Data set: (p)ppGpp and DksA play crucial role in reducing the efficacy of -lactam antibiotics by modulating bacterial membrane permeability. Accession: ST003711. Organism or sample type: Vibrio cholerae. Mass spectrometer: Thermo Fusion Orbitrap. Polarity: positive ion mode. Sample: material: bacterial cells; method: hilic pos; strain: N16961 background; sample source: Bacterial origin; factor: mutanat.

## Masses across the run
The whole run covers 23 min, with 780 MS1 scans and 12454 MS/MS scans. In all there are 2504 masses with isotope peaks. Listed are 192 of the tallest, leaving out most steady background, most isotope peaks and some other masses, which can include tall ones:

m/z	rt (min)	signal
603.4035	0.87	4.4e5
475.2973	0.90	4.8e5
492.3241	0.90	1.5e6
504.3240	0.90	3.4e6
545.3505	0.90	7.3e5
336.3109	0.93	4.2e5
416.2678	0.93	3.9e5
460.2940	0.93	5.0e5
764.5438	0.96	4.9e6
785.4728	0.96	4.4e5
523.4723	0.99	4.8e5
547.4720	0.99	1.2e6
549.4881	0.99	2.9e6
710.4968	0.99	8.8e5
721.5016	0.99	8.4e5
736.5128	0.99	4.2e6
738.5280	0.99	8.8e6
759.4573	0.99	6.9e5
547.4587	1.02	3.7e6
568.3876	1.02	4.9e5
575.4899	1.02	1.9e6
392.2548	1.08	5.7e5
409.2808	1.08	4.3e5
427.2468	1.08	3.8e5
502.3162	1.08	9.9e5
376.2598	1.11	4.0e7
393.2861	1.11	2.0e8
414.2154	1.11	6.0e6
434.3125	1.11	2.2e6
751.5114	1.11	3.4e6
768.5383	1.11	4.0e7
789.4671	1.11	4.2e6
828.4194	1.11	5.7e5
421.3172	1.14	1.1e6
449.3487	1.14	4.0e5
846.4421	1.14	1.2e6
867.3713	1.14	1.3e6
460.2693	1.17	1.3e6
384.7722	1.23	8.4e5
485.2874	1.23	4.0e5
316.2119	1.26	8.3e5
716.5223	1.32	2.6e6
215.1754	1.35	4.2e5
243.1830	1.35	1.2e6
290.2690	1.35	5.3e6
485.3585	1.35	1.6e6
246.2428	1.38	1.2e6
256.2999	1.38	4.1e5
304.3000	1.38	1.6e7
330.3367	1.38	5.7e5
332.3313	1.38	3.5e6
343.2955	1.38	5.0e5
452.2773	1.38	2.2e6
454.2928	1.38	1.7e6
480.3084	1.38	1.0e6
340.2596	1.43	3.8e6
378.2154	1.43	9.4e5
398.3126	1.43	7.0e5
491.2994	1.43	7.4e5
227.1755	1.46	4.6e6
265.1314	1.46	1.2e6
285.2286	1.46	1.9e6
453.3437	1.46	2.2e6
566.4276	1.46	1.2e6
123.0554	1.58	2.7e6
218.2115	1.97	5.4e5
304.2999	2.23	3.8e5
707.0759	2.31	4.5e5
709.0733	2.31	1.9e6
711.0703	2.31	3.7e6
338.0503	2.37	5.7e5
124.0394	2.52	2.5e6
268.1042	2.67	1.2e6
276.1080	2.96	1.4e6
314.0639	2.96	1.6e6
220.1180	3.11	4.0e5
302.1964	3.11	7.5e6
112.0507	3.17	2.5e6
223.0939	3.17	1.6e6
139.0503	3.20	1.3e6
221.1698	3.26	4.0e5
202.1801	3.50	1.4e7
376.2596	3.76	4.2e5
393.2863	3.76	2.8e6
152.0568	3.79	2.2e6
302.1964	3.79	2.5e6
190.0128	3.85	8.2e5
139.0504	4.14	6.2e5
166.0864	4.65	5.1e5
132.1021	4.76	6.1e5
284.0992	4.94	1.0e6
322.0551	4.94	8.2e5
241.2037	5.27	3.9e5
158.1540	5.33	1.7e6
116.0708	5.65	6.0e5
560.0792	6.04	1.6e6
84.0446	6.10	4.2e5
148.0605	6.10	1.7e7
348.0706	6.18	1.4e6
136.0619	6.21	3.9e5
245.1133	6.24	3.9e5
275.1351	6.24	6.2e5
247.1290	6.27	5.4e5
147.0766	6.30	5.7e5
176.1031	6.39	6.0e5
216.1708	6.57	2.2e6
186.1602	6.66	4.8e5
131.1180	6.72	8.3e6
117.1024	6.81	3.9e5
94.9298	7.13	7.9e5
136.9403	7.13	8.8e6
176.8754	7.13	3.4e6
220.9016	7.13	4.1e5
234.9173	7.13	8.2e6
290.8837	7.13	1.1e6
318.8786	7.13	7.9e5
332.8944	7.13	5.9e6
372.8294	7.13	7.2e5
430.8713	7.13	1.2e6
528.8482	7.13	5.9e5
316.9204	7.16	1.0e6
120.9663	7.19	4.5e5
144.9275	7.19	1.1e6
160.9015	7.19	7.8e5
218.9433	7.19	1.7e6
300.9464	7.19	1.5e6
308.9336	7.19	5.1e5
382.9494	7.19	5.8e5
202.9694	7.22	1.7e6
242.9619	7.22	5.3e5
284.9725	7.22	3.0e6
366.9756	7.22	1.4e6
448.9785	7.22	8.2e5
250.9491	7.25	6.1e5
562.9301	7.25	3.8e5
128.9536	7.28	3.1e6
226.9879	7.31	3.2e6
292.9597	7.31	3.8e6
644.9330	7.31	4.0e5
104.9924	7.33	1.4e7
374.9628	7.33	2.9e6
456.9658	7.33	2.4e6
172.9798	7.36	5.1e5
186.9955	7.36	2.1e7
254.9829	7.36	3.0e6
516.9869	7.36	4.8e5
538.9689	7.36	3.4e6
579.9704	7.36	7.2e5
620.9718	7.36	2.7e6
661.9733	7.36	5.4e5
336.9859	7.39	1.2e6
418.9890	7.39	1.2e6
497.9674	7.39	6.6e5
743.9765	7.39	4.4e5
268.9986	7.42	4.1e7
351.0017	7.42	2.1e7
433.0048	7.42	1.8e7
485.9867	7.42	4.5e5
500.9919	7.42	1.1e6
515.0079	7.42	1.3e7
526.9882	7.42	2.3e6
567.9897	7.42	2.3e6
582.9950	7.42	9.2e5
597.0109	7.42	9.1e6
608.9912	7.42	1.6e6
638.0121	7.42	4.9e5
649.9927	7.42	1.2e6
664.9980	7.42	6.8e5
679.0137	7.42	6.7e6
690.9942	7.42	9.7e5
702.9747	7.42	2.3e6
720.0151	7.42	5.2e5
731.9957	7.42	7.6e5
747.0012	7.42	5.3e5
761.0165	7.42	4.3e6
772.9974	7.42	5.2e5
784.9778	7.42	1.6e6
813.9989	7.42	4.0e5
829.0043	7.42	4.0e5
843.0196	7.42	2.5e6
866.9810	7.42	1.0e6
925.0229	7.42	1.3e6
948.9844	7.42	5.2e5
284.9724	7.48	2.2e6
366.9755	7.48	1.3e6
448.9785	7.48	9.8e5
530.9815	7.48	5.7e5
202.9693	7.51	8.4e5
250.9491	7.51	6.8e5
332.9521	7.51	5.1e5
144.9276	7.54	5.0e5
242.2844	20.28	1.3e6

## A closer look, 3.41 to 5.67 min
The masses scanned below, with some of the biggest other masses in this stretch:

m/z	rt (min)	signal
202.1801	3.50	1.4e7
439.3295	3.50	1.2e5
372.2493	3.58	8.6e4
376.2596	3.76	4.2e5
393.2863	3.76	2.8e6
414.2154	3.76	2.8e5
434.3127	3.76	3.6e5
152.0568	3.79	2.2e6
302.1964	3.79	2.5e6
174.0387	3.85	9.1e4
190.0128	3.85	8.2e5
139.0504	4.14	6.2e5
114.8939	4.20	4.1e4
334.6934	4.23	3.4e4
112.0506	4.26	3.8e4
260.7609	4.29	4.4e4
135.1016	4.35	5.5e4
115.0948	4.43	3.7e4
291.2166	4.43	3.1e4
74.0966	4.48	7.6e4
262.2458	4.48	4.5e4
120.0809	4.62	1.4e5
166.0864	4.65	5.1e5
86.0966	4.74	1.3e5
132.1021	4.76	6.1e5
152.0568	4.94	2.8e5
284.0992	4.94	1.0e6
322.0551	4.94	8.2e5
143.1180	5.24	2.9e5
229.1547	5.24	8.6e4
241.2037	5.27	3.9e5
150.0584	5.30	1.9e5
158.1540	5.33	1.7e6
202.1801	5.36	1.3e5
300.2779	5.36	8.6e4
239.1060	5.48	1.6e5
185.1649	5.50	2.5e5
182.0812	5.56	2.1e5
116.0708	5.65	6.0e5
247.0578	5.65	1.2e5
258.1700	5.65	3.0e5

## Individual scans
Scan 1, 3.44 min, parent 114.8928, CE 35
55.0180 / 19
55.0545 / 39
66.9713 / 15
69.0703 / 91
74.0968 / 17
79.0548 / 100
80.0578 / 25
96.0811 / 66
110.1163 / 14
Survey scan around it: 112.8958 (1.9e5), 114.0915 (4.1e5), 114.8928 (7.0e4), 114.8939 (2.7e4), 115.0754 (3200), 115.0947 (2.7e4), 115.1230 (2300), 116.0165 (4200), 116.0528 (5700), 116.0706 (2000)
No formula scored well. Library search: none.

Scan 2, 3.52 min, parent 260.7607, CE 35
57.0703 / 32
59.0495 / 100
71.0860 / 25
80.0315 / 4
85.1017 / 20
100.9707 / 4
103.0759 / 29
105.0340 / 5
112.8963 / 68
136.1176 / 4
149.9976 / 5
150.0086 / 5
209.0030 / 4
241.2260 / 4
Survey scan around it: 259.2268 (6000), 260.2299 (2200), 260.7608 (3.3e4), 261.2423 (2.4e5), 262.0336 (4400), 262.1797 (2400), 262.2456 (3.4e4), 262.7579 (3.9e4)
No formula scored well. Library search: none. The spectrum may be mixed.

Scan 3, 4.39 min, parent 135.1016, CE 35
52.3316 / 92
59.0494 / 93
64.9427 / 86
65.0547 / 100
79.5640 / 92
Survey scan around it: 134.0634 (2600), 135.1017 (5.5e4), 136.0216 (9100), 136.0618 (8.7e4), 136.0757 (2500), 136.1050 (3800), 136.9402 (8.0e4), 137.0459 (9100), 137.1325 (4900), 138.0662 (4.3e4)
Likely formula C6H14O3 ([M+H]+, ion C6H15O3+). Some main peaks are unassigned, so the spectrum may be mixed.

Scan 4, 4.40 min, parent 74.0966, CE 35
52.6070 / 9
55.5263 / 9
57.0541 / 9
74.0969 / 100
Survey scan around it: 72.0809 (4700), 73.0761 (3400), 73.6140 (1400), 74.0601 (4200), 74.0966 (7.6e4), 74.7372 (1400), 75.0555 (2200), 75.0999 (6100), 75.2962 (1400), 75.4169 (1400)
Ion formula probably C4H12N+. This scan alone may not settle the call.

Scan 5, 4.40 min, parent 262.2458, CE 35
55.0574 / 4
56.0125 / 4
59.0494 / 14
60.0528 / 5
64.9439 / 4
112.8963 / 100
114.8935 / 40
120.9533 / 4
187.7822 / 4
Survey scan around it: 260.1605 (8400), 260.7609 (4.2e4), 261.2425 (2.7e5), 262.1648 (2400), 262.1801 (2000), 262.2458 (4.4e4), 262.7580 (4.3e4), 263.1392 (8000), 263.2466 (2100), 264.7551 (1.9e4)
Composition C15H33O3+; not identified further. What was isolated is the M+1 isotope of that ion. The spectrum may be mixed.

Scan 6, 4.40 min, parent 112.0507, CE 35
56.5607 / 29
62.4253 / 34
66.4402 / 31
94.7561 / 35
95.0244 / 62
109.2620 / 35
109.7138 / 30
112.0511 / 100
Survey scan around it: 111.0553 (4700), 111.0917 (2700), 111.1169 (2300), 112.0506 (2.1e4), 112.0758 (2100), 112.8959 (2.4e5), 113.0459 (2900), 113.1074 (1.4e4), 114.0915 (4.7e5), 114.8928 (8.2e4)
Composition C4H6N3O+; not identified further. This scan alone may not settle the call. Some main peaks are unassigned, so the spectrum may be mixed.

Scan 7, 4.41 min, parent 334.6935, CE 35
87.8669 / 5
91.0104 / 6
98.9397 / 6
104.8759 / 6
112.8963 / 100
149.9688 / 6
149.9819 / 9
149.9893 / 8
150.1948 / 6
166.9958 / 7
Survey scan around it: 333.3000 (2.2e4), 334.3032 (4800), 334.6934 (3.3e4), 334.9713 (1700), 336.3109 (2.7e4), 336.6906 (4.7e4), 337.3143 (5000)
Likely inorganic or metal-containing ion. Estimated probability 0.80.

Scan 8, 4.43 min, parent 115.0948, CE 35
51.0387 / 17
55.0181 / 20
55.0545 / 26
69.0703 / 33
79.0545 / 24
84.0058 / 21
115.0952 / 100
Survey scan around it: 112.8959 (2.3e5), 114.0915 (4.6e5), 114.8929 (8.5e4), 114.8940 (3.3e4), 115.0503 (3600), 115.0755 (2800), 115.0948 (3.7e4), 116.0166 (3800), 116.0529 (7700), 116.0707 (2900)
Composition C6H12NO+; not identified further. What was isolated is the M+1 isotope of that ion. Estimated probability 0.98. The spectrum may be mixed.

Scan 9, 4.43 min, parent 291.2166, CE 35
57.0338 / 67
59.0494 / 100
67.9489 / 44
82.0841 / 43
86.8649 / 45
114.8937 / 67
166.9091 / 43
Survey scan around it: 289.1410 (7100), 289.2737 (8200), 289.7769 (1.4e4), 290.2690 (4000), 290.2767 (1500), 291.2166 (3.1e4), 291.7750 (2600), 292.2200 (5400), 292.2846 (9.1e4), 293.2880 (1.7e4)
Ion formula probably C15H31O5+. Some main peaks are unassigned, so the spectrum may be mixed.

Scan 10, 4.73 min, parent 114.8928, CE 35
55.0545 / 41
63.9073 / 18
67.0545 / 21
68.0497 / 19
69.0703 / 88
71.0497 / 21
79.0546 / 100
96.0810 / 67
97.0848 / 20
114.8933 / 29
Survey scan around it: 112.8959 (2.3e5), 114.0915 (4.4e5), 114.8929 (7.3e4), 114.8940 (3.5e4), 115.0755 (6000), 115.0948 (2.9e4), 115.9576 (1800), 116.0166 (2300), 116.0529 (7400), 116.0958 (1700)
No formula scored well. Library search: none.

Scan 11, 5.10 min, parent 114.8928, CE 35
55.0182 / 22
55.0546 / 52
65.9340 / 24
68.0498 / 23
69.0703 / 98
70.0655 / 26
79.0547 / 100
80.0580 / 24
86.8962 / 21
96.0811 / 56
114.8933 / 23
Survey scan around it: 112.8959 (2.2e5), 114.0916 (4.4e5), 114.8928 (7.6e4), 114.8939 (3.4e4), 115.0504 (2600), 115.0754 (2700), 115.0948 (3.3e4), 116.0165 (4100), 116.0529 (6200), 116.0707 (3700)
No formula scored well. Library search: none. The spectrum may be mixed.

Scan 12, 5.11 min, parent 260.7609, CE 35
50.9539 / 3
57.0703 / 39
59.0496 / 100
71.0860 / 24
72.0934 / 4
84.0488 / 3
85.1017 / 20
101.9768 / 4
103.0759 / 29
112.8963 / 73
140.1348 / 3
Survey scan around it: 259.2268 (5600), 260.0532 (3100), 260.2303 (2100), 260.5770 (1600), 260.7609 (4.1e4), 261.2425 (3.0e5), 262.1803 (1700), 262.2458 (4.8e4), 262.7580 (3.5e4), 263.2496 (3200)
No formula scored well. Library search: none. The spectrum may be mixed.

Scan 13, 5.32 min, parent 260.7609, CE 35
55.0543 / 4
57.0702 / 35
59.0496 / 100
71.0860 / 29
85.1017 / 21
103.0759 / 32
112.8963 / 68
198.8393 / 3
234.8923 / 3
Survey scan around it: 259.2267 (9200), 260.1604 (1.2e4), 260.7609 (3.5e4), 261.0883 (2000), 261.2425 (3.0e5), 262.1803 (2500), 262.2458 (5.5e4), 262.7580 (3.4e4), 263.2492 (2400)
No formula scored well. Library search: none. The spectrum may be mixed.

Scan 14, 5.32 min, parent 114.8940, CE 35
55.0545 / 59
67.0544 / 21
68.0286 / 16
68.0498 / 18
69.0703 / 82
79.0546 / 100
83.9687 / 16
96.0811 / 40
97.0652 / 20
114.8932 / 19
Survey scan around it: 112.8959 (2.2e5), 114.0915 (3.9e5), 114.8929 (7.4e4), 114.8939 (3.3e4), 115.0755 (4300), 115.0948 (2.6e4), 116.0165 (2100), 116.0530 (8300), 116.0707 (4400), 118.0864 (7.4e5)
No formula scored well. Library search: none.

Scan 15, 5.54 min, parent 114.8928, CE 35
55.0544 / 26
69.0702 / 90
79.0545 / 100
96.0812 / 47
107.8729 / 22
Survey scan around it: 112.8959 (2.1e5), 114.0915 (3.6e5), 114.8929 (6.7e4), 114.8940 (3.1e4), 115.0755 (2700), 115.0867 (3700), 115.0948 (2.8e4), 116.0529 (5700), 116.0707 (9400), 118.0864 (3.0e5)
No formula scored well. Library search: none. The spectrum may be mixed.

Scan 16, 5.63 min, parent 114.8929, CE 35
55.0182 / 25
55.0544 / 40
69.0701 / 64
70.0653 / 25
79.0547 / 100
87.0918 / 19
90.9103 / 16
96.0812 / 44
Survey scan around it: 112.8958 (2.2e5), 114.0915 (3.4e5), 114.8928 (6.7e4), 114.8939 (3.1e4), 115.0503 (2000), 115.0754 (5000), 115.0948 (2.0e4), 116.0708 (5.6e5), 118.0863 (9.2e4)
No formula scored well. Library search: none.

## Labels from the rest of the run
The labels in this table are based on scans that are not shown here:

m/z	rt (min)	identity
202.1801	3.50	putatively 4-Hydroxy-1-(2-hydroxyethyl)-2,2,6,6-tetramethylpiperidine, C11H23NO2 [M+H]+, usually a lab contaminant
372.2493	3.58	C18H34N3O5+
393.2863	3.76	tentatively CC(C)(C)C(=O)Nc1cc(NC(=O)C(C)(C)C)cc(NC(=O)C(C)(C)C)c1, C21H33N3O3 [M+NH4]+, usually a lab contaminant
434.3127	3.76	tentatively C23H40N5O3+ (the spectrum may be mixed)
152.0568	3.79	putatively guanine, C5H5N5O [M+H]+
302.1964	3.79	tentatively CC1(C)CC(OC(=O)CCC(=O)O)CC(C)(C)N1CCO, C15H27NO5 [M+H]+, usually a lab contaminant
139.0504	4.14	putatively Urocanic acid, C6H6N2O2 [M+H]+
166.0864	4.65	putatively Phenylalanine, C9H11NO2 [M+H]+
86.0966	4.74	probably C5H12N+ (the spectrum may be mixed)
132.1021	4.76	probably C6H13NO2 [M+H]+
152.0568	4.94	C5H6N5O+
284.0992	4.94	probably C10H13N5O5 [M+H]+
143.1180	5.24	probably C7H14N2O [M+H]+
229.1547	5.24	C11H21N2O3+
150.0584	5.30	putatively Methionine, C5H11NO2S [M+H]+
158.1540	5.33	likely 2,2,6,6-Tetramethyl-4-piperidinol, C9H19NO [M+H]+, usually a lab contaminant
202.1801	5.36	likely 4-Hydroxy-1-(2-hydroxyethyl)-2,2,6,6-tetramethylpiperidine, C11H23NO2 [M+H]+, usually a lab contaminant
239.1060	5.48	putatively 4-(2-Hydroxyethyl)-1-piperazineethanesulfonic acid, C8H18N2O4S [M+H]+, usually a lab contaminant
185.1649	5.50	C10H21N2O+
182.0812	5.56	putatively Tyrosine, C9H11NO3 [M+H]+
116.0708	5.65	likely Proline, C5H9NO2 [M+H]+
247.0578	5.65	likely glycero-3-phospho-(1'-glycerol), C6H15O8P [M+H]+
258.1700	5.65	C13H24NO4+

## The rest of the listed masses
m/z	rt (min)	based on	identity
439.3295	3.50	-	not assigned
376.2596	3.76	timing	probably [M+H]+ of the molecule that gives 393.2863 (C21H33N3O3), usually a lab contaminant
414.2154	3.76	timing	probably [M+K]+ of the molecule that gives 393.2863 (C21H33N3O3), usually a lab contaminant
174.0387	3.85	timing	probably [M+Na]+ of the molecule that gives 152.0568 (putatively guanine)
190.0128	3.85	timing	probably [M+K]+ of the molecule that gives 152.0568 (putatively guanine)
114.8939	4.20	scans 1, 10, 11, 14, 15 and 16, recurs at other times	not assigned (perhaps background, or a peak's tail)
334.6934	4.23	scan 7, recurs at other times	probably an inorganic or metal-containing ion (perhaps background, or a peak's tail)
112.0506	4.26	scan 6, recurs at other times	probably C4H6N3O+ (the spectrum may be mixed) (perhaps background, or a peak's tail)
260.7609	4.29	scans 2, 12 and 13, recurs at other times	not assigned (perhaps background, or a peak's tail)
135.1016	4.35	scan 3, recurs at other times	probably C6H14O3 [M+H]+ (the spectrum may be mixed) (perhaps background, or a peak's tail)
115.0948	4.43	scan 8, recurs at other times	perhaps an isotope peak of C6H12NO+ (perhaps background, or a peak's tail)
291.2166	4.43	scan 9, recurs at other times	tentatively C15H31O5+ (the spectrum may be mixed) (perhaps background, or a peak's tail)
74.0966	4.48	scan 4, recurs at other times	tentatively C4H12N+ (perhaps background, or a peak's tail)
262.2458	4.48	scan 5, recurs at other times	perhaps an isotope peak of C15H33O3+ (perhaps background, or a peak's tail)
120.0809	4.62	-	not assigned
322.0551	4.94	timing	probably [M+K]+ of the molecule that gives 284.0992 (C10H13N5O5)
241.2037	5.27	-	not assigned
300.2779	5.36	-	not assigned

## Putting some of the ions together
- At 3.76 min, 3 masses probably come from one molecule, tentatively CC(C)(C)C(=O)Nc1cc(NC(=O)C(C)(C)C)cc(NC(=O)C(C)(C)C)c1 (C21H33N3O3), usually a lab contaminant: 393.2863 [M+NH4]+, 376.2596 [M+H]+ and 414.2154 [M+K]+.
- At 3.79 min, 3 masses probably come from one molecule, putatively guanine (C5H5N5O): 152.0568 [M+H]+, 174.0387 [M+Na]+ and 190.0128 [M+K]+.
- At 4.94 min, 2 masses probably come from one molecule, C10H13N5O5: 284.0992 [M+H]+ and 322.0551 [M+K]+.